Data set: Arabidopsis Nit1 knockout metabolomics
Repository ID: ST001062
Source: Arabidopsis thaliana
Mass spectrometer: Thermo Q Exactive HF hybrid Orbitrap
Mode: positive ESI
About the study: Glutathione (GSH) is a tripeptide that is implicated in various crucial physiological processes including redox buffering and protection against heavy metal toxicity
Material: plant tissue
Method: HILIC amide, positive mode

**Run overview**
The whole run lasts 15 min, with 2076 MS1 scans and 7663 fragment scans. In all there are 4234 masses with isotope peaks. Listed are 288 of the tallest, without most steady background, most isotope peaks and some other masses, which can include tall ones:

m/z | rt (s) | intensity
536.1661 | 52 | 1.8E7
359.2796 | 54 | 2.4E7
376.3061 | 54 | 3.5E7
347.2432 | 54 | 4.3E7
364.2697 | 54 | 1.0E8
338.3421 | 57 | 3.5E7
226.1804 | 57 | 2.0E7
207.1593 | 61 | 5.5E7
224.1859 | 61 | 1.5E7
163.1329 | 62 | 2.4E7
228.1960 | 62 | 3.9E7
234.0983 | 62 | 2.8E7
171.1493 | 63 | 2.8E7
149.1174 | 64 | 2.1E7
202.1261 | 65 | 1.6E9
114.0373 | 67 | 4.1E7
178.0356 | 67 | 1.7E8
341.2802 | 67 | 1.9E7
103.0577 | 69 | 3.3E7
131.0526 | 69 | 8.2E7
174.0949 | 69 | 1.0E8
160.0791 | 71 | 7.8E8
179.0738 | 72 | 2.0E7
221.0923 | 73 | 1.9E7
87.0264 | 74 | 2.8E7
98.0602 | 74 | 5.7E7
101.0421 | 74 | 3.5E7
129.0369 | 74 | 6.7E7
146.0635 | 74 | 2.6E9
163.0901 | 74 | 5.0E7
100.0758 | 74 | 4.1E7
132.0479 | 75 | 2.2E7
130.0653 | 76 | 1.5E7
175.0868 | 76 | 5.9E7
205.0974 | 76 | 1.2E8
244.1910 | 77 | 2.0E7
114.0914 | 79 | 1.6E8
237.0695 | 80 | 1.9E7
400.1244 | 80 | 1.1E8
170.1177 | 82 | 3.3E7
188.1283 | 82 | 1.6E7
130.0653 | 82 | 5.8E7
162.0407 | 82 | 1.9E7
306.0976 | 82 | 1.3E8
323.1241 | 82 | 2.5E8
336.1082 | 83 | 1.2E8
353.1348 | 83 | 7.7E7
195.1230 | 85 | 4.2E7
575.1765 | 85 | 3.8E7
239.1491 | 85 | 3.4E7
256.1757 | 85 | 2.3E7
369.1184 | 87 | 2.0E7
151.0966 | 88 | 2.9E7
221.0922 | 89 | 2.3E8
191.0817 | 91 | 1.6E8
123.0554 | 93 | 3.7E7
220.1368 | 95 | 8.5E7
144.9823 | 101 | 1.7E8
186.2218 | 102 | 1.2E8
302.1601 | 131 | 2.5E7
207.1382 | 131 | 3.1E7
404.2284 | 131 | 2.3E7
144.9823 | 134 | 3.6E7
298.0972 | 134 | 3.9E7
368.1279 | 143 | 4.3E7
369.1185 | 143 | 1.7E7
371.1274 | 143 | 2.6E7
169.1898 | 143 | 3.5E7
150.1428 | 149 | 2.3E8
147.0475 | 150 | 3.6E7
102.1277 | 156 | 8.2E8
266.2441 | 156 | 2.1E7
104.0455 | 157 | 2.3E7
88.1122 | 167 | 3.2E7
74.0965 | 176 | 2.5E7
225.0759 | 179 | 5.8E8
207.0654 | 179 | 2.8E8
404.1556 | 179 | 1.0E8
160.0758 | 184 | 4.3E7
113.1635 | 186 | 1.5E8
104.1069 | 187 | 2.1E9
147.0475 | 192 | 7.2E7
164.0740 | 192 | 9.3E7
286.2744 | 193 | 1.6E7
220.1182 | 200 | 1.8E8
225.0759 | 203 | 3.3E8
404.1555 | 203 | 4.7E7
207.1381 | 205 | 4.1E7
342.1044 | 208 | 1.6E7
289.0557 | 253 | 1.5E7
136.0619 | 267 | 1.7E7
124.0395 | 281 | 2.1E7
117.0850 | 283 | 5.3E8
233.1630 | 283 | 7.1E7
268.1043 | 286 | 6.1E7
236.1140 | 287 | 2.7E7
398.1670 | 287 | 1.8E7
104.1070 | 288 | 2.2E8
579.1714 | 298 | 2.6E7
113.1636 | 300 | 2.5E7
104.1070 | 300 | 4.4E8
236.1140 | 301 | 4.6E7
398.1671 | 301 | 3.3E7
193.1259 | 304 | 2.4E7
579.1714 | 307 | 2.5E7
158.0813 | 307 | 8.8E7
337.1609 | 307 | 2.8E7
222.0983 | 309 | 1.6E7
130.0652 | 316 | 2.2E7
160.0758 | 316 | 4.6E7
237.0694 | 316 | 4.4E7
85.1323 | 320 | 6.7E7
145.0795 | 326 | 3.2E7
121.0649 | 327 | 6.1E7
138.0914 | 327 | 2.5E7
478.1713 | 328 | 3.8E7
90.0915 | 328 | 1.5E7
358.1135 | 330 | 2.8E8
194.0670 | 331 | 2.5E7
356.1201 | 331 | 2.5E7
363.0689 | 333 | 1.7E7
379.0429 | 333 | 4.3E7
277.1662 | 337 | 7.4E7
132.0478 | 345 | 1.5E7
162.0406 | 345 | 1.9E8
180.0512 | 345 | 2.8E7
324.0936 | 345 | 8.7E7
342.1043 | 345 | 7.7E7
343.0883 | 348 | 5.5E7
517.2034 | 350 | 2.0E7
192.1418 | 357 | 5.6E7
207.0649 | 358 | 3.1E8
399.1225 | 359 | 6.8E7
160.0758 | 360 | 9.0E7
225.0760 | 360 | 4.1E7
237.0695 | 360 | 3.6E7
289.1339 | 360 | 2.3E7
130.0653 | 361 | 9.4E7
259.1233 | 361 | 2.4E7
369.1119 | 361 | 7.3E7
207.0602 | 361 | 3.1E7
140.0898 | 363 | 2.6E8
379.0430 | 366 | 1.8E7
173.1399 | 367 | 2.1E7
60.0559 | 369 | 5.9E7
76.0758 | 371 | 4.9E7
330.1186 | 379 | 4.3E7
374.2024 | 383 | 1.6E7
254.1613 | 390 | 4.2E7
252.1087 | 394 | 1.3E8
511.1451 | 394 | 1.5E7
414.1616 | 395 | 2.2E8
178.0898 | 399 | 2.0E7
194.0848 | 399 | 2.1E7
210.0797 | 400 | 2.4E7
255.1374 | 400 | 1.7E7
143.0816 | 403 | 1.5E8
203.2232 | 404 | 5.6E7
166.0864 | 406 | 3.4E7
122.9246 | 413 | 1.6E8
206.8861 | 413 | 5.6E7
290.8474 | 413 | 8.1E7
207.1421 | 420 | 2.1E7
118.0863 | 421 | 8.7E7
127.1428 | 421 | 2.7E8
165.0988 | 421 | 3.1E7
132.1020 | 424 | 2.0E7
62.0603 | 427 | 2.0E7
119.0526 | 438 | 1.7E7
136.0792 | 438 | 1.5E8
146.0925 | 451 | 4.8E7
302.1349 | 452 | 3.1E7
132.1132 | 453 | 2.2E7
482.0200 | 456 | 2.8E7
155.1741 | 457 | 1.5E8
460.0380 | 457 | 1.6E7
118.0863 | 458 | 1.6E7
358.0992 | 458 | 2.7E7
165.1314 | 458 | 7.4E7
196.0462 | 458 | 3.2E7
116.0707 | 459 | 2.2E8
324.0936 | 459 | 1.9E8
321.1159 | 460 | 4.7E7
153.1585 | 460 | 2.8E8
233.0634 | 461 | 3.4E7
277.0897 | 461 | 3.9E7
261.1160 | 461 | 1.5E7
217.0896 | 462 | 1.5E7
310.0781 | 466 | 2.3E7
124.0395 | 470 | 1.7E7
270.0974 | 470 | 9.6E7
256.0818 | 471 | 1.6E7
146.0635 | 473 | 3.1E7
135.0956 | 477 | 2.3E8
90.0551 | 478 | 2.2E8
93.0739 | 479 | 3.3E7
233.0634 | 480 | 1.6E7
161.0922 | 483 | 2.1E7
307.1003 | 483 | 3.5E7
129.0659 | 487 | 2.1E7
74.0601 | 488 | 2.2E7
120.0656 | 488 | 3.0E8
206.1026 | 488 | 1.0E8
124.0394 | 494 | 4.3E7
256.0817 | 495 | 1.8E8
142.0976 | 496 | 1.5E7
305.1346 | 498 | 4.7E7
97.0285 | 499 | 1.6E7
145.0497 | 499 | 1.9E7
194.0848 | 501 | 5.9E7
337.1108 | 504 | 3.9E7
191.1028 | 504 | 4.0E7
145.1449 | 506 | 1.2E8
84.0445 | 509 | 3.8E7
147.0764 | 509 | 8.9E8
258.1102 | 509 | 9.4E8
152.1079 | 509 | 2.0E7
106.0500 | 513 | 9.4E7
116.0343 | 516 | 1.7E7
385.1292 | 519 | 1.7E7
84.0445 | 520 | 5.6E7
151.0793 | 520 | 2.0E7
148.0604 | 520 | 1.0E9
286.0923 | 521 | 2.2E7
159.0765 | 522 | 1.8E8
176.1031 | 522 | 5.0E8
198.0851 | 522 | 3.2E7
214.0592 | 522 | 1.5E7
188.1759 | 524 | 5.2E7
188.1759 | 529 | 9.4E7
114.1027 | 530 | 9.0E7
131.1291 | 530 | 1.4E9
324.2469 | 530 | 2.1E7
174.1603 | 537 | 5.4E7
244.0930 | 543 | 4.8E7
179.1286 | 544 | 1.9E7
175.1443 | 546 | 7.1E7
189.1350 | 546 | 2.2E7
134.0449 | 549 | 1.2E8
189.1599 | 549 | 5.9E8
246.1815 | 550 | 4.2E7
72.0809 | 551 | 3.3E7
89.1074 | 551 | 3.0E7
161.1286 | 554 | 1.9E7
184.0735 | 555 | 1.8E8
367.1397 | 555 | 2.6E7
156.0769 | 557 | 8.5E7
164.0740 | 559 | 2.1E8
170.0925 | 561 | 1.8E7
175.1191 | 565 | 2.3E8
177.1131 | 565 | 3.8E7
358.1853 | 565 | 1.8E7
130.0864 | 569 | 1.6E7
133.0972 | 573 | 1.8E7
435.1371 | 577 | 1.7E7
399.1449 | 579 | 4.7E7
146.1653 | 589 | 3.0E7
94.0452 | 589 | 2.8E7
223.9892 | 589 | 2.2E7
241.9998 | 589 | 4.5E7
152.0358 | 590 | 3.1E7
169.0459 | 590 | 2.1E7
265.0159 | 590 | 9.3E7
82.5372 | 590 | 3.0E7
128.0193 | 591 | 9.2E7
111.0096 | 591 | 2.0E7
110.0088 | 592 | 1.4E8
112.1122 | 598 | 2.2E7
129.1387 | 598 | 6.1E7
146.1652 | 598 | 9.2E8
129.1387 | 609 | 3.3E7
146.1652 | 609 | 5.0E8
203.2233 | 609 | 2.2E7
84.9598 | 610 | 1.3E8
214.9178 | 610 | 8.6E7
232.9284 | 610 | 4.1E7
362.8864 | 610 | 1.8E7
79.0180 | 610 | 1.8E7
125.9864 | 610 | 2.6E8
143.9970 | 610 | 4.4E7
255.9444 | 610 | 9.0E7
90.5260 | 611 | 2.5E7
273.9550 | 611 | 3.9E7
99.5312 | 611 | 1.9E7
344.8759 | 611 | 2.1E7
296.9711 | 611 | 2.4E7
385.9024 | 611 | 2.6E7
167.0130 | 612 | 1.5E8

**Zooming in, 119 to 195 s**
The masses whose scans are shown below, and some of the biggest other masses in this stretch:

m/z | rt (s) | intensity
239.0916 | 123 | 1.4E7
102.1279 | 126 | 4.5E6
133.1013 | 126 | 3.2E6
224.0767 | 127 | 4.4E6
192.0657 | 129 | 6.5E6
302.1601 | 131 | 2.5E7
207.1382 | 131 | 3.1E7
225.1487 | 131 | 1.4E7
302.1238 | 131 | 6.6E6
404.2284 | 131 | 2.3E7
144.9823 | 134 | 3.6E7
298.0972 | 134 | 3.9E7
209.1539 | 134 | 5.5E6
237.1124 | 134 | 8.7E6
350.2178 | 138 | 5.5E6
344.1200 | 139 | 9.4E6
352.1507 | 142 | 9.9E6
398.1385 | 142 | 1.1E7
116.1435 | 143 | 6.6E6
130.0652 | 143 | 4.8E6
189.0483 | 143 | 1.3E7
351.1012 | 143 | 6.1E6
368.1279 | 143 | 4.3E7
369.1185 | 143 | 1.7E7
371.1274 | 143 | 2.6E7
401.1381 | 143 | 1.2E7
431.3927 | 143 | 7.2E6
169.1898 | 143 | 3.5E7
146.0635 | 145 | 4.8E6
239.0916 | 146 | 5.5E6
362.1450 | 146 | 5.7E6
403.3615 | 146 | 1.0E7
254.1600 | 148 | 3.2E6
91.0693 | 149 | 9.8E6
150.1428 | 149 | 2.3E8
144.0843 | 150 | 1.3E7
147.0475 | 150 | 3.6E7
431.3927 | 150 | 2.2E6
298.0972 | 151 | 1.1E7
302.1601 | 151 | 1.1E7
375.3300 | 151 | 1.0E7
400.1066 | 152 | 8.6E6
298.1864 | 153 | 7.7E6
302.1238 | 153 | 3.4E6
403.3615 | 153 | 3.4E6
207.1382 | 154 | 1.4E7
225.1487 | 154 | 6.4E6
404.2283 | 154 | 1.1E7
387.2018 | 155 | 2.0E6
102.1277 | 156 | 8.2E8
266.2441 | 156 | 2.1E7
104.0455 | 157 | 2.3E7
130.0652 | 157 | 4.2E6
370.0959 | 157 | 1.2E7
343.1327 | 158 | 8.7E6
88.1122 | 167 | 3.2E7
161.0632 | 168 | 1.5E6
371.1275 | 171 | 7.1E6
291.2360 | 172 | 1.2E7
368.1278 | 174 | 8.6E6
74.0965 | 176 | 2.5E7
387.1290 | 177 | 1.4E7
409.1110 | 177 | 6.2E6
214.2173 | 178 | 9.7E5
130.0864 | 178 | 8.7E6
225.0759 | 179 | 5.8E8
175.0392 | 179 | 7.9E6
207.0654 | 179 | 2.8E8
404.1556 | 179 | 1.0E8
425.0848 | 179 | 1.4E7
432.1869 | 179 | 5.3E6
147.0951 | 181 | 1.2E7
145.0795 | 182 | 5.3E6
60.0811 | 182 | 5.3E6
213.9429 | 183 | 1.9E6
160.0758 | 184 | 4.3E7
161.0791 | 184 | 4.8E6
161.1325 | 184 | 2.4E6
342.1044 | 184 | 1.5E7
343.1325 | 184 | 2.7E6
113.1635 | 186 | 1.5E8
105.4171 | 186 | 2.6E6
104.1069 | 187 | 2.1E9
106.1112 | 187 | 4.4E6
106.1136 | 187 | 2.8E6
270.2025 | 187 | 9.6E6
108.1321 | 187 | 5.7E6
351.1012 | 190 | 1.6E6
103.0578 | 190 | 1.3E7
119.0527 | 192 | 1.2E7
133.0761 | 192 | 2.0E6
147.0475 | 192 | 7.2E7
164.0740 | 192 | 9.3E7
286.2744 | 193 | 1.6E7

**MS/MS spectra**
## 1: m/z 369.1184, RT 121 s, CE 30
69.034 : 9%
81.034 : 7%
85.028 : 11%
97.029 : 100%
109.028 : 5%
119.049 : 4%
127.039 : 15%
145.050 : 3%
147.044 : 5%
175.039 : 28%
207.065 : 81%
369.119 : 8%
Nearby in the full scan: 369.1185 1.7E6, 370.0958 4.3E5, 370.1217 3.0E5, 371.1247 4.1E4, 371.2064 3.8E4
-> Composition C17H21O9+; not identified further. Confidence 1.00.
Peak assignments: m/z 369.119 C17H21O9+ precursor | m/z 207.065 C11H11O4+ | m/z 175.039 C10H7O3+ | m/z 147.044 C9H7O2+ | m/z 127.039 C6H7O3+ | m/z 119.049 C8H7O+ | m/z 109.028 C6H5O2+ | m/z 97.029 C5H5O2+ | m/z 85.028 C4H5O2+ | m/z 81.034 C5H5O+ | m/z 69.034 C4H5O+

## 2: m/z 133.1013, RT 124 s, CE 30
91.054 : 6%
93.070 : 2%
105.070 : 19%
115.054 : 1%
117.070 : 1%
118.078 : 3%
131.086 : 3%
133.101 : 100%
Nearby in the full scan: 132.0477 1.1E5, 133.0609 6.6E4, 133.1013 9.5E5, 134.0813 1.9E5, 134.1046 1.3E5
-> Composition C10H13+; not identified further. Confidence 1.00.
Peak assignments: m/z 133.101 C10H13+ precursor | m/z 118.078 C9H10+• | m/z 117.070 C9H9+ (CH4 lost) | m/z 105.070 C8H9+ (C2H4 lost) | m/z 93.070 C7H9+ (C3H4 lost) | m/z 91.054 C7H7+ (C3H6 lost)

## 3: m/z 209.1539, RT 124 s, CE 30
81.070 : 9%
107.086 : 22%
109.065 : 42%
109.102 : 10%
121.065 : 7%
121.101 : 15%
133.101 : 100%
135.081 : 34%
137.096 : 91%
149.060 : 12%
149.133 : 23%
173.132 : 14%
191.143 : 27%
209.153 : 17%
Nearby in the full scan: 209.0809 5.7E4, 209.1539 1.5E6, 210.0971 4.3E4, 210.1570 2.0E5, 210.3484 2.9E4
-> Composition C13H21O2+; not identified further. Confidence 1.00.
Peak assignments: m/z 209.153 C13H21O2+ precursor | m/z 191.143 C13H19O+ (H2O lost) | m/z 173.132 C13H17+ (2 H2O lost) | m/z 149.133 C11H17+ (C2H4O2 lost) | m/z 137.096 C9H13O+ (C4H8O lost) | m/z 135.081 C9H11O+ (C4H10O lost) | m/z 133.101 C10H13+ (C3H8O2 lost) | m/z 121.101 C9H13+ (C4H8O2 lost) | m/z 121.065 C8H9O+ (C5H12O lost) | m/z 109.102 C8H13+ | m/z 109.065 C7H9O+ | m/z 107.086 C8H11+ | m/z 81.070 C6H9+

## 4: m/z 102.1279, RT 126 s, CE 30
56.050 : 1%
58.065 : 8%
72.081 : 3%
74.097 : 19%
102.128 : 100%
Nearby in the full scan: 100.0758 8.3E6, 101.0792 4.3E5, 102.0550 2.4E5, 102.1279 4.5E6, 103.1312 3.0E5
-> Likely formula C6H15N ([M+H]+, ion C6H16N+). Confidence 0.92.
Structure candidates for C6H15N [M+H]+, most likely first: Triethylamine, CCN(CC)CC (0.45) | not listed (0.55)
Peak assignments: m/z 102.128 C6H16N+ precursor | m/z 74.097 C4H12N+ (C2H4 lost) | m/z 72.081 C4H10N+ (C2H6 lost) | m/z 58.065 C3H8N+ (C3H8 lost)

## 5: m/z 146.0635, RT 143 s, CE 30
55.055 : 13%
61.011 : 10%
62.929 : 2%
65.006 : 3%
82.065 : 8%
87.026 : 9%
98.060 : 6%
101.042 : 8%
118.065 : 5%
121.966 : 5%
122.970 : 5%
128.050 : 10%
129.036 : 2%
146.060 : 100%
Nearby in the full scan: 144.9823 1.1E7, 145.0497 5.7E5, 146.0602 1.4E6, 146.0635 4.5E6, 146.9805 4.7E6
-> Losses from the precursor: NH3 to 129.036, CH3NO to 101.042, CH4S to 98.060. By mass alone: 98.060 C5H8NO+, 82.065 C5H8N+, 55.055 C4H7+.

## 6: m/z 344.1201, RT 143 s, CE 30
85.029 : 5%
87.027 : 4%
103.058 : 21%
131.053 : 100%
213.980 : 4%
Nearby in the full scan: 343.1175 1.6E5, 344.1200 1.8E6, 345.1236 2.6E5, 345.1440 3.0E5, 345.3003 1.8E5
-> Likely formula C12H22O6S2 ([M+NH4]+, ion C12H26NO6S2+). Confidence 0.89.
Structure candidates for C12H22O6S2 [M+NH4]+, most likely first: CSCCCCC(=O)SC1OC(CO)C(O)C(O)C1O (in silico) (0.21) | not listed (0.79)
Peak assignments: m/z 131.053 C6H11OS+ | m/z 103.058 C5H11S+ | m/z 85.029 C4H5O2+

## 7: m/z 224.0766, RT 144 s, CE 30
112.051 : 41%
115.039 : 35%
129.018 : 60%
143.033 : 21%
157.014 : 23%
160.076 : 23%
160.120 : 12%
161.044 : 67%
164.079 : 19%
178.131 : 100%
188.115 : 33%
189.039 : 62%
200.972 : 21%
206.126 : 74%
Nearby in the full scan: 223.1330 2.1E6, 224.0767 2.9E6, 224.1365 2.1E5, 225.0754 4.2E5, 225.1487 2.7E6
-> Composition C7H14NO7+; not identified further. A better scan would help confirm this.

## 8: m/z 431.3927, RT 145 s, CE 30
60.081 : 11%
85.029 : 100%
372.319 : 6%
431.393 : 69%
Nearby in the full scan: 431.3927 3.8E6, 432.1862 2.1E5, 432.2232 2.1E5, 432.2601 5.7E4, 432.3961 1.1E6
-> By mass alone: 85.029 C4H5O2+, 60.081 C3H10N+.

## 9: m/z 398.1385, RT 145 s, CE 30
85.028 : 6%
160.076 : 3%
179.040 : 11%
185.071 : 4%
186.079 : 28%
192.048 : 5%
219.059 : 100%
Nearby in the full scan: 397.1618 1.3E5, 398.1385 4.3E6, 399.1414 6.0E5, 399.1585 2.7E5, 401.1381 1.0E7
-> Likely formula C17H20N2O6S ([M+NH4]+, ion C17H24N3O6S+). Confidence 0.89.
Peak assignments: m/z 219.059 C11H11N2OS+ | m/z 192.048 C10H10NOS+ | m/z 186.079 C11H10N2O+• | m/z 185.071 C11H9N2O+ | m/z 179.040 C9H9NOS+• | m/z 85.028 C4H5O2+

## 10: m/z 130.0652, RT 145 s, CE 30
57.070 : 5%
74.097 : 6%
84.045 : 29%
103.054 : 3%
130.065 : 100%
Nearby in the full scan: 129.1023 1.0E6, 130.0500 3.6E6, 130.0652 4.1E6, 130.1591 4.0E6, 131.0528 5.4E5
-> Best ion formula, uncertain: C9H8N+. The spectrum may be mixed.

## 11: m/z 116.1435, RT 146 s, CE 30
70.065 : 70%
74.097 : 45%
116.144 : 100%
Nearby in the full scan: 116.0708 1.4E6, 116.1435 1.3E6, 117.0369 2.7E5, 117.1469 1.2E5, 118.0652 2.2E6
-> Likely formula C7H17N ([M+H]+, ion C7H18N+). The spectrum may be mixed.

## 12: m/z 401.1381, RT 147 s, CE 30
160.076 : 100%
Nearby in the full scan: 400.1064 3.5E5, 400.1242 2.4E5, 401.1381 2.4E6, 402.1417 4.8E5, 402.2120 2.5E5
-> Likely formula C17H21NO7S ([M+NH4]+, ion C17H25N2O7S+). Confidence 0.83.
Peak assignments: m/z 160.076 C10H10NO+

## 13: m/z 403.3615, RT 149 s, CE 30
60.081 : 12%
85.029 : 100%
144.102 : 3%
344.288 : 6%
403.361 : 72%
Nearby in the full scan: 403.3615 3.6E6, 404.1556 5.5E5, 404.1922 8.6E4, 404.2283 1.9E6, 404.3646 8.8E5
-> By mass alone: 85.029 C4H5O2+, 60.081 C3H10N+.

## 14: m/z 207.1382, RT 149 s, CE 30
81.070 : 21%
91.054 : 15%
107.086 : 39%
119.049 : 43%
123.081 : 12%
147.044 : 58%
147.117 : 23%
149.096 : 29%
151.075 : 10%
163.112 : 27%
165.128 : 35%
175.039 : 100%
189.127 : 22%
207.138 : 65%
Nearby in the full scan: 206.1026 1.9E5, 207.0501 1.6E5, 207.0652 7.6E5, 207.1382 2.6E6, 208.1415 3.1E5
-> Composition C13H19O2+; not identified further. Confidence 0.98.
Structure candidates for C13H18O2 [M+H]+, most likely first: 3,5,5-trimethyl-4-[(E)-3-oxobut-1-enyl]cyclohex-2-en-1-one, CC(=O)C=CC1C(C)=CC(=O)CC1(C)C (0.08) | 4-Oxo-b-ionone, CC(=O)C=CC1=C(C)C(=O)CCC1(C)C (0.03) | not listed (0.89)
Peak assignments: m/z 207.138 C13H19O2+ precursor | m/z 189.127 C13H17O+ (H2O lost) | m/z 165.128 C11H17O+ (C2H2O lost) | m/z 163.112 C11H15O+ (C2H4O lost) | m/z 151.075 C9H11O2+ (C4H8 lost) | m/z 149.096 C10H13O+ (C3H6O lost) | m/z 147.117 C11H15+ (C2H4O2 lost) | m/z 123.081 C8H11O+ (C5H8O lost) | m/z 119.049 C8H7O+ (C5H12O lost) | m/z 107.086 C8H11+ | m/z 91.054 C7H7+ | m/z 81.070 C6H9+

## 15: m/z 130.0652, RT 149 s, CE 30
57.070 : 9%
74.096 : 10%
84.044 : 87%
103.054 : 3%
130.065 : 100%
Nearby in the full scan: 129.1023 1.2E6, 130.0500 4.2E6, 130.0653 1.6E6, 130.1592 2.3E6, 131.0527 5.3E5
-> Best ion formula, uncertain: C9H8N+. A better scan would help confirm this. The spectrum may be mixed.

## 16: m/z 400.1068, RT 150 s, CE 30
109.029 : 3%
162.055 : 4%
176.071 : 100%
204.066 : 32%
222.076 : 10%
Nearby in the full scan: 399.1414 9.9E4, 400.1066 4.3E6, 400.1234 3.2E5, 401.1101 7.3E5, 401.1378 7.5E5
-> Best ion formula, uncertain: C17H22NO8S+. Confidence 0.51.
Peak assignments: m/z 222.076 C11H12NO4+ | m/z 204.066 C11H10NO3+ | m/z 176.071 C10H10NO2+

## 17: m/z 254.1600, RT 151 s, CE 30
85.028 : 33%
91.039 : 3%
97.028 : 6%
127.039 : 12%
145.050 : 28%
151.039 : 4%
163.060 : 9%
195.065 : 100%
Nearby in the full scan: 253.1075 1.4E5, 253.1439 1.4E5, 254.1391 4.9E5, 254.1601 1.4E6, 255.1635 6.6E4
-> Likely formula C10H20O6 ([M+NH4]+, ion C10H24NO6+). Some main peaks are unassigned, so the spectrum may be mixed.

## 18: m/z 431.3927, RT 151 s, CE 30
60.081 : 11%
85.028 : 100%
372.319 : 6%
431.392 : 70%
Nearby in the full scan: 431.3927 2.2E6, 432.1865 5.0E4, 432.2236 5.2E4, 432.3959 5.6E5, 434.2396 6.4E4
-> By mass alone: 85.028 C4H5O2+, 60.081 C3H10N+.

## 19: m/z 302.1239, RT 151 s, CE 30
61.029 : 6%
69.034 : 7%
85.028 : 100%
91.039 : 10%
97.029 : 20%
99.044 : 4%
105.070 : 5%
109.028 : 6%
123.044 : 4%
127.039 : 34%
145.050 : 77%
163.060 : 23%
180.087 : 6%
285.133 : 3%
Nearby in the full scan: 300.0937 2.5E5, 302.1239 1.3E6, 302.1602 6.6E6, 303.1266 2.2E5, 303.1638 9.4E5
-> [M+NH4]+ of C13H16O7; probably Benzoyl-beta-D-glucoside, O=C(OC1OC(CO)C(O)C(O)C1O)c1ccccc1 or a near isomer. Confidence 0.70. The spectrum may be mixed.
Peak assignments: m/z 180.087 C6H14NO5+ | m/z 163.060 C6H11O5+ | m/z 145.050 C6H9O4+ | m/z 127.039 C6H7O3+ | m/z 109.028 C6H5O2+ | m/z 105.070 C8H9+ | m/z 99.044 C5H7O2+ | m/z 97.029 C5H5O2+ | m/z 91.039 C3H7O3+ | m/z 85.028 C4H5O2+ | m/z 69.034 C4H5O+ | m/z 61.029 C2H5O2+

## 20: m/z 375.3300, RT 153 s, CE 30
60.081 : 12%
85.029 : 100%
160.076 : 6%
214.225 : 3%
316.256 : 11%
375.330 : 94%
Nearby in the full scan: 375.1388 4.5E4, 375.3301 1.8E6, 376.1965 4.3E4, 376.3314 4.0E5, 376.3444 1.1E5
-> Losses from the precursor: C3H9N to 316.256. By mass alone: 85.029 C4H5O2+, 60.081 C3H10N+.

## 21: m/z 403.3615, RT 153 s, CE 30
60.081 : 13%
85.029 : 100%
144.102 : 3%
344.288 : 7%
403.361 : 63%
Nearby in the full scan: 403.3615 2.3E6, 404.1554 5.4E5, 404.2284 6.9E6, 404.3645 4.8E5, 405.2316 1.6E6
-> By mass alone: 85.029 C4H5O2+, 60.081 C3H10N+.

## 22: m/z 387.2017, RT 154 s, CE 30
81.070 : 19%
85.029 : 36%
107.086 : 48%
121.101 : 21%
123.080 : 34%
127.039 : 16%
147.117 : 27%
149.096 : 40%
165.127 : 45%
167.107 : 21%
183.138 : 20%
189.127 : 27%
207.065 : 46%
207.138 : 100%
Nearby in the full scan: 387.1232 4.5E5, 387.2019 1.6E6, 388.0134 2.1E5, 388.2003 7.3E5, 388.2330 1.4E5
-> Likely formula C19H30O8 ([M+H]+, ion C19H31O8+). Confidence 0.83.
Structure candidates for C19H30O8 [M+H]+, most likely first: CC(=O)C=CC12OC1(C)CC(OC1OC(CO)C(O)C(O)C1O)CC2(C)C (0.17) | CC(=O)C=CC12OC(CC1(C)C)CC2(C)OC1OC(CO)C(O)C(O)C1O (0.04) | CC(=O)CCC1=C(C)C(=O)C(OC2OC(CO)C(O)C(O)C2O)CC1(C)C (0.03) | not listed (0.76)
Peak assignments: m/z 207.138 C13H19O2+ | m/z 207.065 C11H11O4+ | m/z 189.127 C13H17O+ | m/z 183.138 C11H19O2+ | m/z 167.107 C10H15O2+ | m/z 165.127 C11H17O+ | m/z 149.096 C10H13O+ | m/z 147.117 C11H15+ | m/z 127.039 C6H7O3+ | m/z 123.080 C8H11O+ | m/z 121.101 C9H13+ | m/z 107.086 C8H11+ | m/z 85.029 C4H5O2+ | m/z 81.070 C6H9+

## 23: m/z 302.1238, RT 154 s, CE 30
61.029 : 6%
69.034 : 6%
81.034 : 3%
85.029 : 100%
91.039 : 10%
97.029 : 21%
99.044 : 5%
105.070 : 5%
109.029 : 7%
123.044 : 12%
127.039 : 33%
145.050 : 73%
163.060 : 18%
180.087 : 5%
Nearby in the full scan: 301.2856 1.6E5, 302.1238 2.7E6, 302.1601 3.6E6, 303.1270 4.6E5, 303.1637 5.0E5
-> [M+NH4]+ of C13H16O7; probably Benzoyl-beta-D-glucoside, O=C(OC1OC(CO)C(O)C(O)C1O)c1ccccc1 or a near isomer. Confidence 0.71. Class: Organooxygen compounds. The spectrum may be mixed.
Peak assignments: m/z 180.087 C6H14NO5+ | m/z 163.060 C6H11O5+ | m/z 145.050 C6H9O4+ | m/z 127.039 C6H7O3+ | m/z 123.044 C7H7O2+ | m/z 109.029 C6H5O2+ | m/z 105.070 C8H9+ | m/z 99.044 C5H7O2+ | m/z 97.029 C5H5O2+ | m/z 91.039 C3H7O3+ | m/z 85.029 C4H5O2+ | m/z 69.034 C4H5O+ | m/z 61.029 C2H5O2+

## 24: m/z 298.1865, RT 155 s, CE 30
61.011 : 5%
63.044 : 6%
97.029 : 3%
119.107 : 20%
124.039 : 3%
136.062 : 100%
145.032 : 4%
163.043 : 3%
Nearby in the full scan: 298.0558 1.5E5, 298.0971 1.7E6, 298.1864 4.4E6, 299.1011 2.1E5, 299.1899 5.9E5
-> Likely formula C12H24O7 ([M+NH4]+, ion C12H28NO7+).

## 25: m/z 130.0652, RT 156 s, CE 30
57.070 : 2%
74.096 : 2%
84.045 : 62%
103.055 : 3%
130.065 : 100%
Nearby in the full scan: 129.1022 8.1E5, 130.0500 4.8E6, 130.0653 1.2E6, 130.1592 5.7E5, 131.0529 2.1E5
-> Best ion formula, uncertain: C9H8N+. A better scan would help confirm this. The spectrum may be mixed.

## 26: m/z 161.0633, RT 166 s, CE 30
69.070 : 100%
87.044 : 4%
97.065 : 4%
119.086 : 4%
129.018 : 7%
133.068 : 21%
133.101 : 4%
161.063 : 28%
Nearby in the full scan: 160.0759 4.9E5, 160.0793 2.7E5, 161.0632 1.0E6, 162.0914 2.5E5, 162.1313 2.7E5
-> Best ion formula, uncertain: C7H13O2S+. Confidence 0.67.
Peak assignments: m/z 161.063 C7H13O2S+ precursor | m/z 133.068 C6H13OS+ (CO lost) | m/z 97.065 C6H9O+ (CH4OS lost) | m/z 69.070 C5H9+ (C2H4O2S lost)

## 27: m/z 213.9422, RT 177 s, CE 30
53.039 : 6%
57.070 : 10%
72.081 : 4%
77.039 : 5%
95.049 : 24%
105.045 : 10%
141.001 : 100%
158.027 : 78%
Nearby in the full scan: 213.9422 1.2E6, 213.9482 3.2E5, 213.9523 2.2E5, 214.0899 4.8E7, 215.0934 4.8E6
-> No confident match or formula. The spectrum may be mixed.

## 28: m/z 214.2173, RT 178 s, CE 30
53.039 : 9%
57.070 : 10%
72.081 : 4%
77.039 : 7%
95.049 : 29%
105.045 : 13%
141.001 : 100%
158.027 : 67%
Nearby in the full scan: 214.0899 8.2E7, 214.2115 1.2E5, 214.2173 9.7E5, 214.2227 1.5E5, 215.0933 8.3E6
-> Best ion formula, uncertain: C13H28NO+. Some main peaks are unassigned, so the spectrum may be mixed. The spectrum may be mixed.

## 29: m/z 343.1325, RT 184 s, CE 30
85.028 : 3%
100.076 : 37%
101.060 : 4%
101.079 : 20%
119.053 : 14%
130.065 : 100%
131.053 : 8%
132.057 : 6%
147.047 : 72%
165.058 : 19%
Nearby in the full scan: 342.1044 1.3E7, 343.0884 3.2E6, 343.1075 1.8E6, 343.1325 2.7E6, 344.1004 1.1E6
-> Likely formula C15H19NO5S ([M+NH4]+, ion C15H23N2O5S+). Confidence 0.77. The spectrum may be mixed.
Structure candidates for C15H19NO5S [M+NH4]+, most likely first: OCC1OC(SCc2c[nH]c3ccccc23)C(O)C(O)C1O (in silico) (0.19) | not listed (0.81)
Peak assignments: m/z 165.058 C6H13O3S+ | m/z 147.047 C6H11O2S+ | m/z 131.053 C6H11OS+ | m/z 130.065 C9H8N+ | m/z 119.053 C5H11OS+ | m/z 100.076 C5H10NO+

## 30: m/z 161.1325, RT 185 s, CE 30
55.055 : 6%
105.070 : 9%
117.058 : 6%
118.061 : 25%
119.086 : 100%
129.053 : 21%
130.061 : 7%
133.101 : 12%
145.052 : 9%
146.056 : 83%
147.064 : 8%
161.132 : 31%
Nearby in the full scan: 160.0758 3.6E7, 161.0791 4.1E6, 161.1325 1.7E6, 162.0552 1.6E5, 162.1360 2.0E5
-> Best ion formula, uncertain: C12H17+. The spectrum may be mixed.

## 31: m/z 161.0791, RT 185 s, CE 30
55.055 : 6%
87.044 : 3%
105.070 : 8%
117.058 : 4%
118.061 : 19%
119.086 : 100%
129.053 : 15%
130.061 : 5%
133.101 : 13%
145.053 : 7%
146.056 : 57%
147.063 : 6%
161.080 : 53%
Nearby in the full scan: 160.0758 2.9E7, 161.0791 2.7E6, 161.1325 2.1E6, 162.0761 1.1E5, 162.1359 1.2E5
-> Composition C10H10NO+; not identified further. The selected precursor is its M+1 isotope peak.

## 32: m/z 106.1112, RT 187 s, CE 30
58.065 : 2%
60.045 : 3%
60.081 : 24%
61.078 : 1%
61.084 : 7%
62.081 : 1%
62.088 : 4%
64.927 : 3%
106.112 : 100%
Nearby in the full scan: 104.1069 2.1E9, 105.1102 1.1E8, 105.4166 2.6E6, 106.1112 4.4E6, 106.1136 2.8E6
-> By mass alone: 60.081 C3H10N+.

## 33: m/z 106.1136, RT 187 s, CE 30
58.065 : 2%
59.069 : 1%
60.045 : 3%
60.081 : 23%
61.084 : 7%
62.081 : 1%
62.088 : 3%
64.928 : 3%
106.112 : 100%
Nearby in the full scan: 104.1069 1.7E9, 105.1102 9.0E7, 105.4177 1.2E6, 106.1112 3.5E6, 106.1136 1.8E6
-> Likely Choline, C[N+](C)(C)CCO (C5H14NO, [M]+). The selected precursor is its M+2 isotope peak. Confidence 0.71.

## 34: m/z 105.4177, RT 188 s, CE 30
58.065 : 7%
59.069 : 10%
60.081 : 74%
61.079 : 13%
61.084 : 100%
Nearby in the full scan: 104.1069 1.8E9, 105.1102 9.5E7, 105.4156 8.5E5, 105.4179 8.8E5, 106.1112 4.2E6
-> No annotation. The spectrum may be mixed.

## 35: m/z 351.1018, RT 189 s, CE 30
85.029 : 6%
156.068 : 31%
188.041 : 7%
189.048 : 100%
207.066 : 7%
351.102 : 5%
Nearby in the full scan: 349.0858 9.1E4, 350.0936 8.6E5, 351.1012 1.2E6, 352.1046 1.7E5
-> Likely formula C16H18N2O5S ([M+H]+, ion C16H19N2O5S+). Confidence 0.74.
Peak assignments: m/z 351.102 C16H19N2O5S+ precursor | m/z 207.066 C11H11O4+ | m/z 189.048 C10H9N2S+ | m/z 156.068 C10H8N2+• | m/z 85.029 C4H5O2+

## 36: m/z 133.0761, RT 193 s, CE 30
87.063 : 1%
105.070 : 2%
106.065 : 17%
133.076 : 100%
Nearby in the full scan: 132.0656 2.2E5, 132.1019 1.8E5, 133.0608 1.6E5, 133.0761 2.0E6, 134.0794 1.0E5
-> Likely formula C8H8N2 ([M+H]+, ion C8H9N2+). Confidence 0.84.
Peak assignments: m/z 133.076 C8H9N2+ precursor | m/z 106.065 C7H8N+ (HCN lost)

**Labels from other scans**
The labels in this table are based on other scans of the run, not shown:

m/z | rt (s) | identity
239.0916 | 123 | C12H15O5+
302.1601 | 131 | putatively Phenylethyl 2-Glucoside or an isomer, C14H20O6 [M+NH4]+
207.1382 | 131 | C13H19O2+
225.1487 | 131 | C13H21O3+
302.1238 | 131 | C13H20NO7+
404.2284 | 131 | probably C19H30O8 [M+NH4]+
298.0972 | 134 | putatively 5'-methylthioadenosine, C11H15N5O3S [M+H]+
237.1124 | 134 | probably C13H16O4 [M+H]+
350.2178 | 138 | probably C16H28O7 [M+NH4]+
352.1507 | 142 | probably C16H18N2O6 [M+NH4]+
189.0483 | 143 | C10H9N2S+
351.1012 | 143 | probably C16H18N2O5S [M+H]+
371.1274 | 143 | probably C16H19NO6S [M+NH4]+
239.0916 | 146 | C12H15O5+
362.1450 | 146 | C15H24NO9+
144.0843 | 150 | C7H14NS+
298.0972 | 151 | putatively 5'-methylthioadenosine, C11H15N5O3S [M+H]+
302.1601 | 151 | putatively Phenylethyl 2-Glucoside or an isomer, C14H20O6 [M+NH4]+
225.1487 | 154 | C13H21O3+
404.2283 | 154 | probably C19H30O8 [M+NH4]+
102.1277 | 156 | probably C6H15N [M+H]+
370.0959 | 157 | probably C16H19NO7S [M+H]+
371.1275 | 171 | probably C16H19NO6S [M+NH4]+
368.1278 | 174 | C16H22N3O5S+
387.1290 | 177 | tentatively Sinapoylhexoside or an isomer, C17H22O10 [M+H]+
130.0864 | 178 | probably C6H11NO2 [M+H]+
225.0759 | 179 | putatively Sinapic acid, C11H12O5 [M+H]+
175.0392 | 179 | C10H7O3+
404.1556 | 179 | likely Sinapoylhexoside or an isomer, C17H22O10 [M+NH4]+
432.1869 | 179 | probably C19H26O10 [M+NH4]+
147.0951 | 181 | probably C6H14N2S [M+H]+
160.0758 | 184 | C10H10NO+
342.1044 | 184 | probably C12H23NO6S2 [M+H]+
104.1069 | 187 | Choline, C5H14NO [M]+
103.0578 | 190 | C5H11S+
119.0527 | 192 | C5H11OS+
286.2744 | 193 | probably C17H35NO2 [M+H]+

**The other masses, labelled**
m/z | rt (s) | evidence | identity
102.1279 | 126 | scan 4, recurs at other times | probably C6H15N [M+H]+ (perhaps background, or a peak's tail)
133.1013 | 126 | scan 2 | C10H13+
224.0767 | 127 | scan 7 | probably C7H14NO7+
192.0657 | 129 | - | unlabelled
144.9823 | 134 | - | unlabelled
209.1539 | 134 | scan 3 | C13H21O2+
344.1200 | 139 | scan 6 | probably C12H22O6S2 [M+NH4]+
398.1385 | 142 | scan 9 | probably C17H20N2O6S [M+NH4]+
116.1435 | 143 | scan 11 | probably C7H17N [M+H]+ (the spectrum may be mixed)
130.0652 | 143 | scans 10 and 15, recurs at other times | tentatively C9H8N+ (the spectrum may be mixed) (perhaps background, or a peak's tail)
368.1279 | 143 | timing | probably [M+NH4]+ of the molecule that gives 351.1012 (C16H18N2O5S)
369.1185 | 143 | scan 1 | C17H21O9+
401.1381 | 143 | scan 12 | probably C17H21NO7S [M+NH4]+
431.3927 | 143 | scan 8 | unlabelled
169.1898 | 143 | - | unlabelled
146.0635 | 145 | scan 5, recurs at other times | unlabelled (perhaps background, or a peak's tail)
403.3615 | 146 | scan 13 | unlabelled
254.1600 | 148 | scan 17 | probably C10H20O6 [M+NH4]+ (the spectrum may be mixed)
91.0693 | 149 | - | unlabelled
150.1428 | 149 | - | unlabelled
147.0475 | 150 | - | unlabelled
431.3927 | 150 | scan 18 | unlabelled
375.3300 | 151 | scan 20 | unlabelled
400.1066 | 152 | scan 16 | tentatively C17H22NO8S+
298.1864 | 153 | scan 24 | probably C12H24O7 [M+NH4]+
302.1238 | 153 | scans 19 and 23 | likely Benzoyl-beta-D-glucoside or an isomer, C13H16O7 [M+NH4]+ (the spectrum may be mixed)
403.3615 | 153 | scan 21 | unlabelled
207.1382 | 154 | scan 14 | C13H19O2+
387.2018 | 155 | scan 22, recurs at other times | probably C19H30O8 [M+H]+ (perhaps background, or a peak's tail)
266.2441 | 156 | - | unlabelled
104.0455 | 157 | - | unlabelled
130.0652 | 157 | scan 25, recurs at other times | tentatively C9H8N+ (the spectrum may be mixed) (perhaps background, or a peak's tail)
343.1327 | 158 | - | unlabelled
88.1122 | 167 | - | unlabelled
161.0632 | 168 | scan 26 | tentatively C7H13O2S+
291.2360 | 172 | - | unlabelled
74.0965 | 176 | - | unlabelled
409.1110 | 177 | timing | probably [M+Na]+ of the molecule that gives 387.1290 (tentatively Sinapoylhexoside or an isomer)
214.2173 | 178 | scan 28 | tentatively C13H28NO+ (the spectrum may be mixed)
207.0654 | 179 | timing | probably [M+H-H2O]+ of the molecule that gives 225.0759 (putatively Sinapic acid)
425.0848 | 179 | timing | probably [M+K]+ of the molecule that gives 404.1556 (likely Sinapoylhexoside or an isomer)
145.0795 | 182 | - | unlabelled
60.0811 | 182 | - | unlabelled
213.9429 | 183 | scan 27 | unlabelled
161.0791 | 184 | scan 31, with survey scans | probably an isotope peak of 160.0758
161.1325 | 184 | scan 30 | tentatively C12H17+ (the spectrum may be mixed)
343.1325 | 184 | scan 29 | probably C15H19NO5S [M+NH4]+ (the spectrum may be mixed)
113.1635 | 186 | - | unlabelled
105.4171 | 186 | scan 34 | unlabelled
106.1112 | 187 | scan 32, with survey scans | probably an isotope peak of 104.1069
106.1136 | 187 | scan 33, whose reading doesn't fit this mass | unlabelled
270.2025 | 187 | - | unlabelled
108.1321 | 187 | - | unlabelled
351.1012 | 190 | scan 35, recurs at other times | probably C16H18N2O5S [M+H]+ (perhaps background, or a peak's tail)
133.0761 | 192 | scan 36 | probably C8H8N2 [M+H]+
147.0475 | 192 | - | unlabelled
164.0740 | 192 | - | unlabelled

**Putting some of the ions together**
- At 143 s, 2 masses probably come from one molecule, C16H18N2O5S: 351.1012 [M+H]+ and 368.1279 [M+NH4]+.
- At 177 s, 2 masses probably come from one molecule, tentatively Sinapoylhexoside or an isomer (C17H22O10): 387.1290 [M+H]+ and 409.1110 [M+Na]+.
- At 179 s, 2 masses probably come from one molecule, putatively Sinapic acid (C11H12O5): 225.0759 [M+H]+ and 207.0654 [M+H-H2O]+.
- At 179 s, 2 masses probably come from one molecule, likely Sinapoylhexoside or an isomer (C17H22O10): 404.1556 [M+NH4]+ and 425.0848 [M+K]+.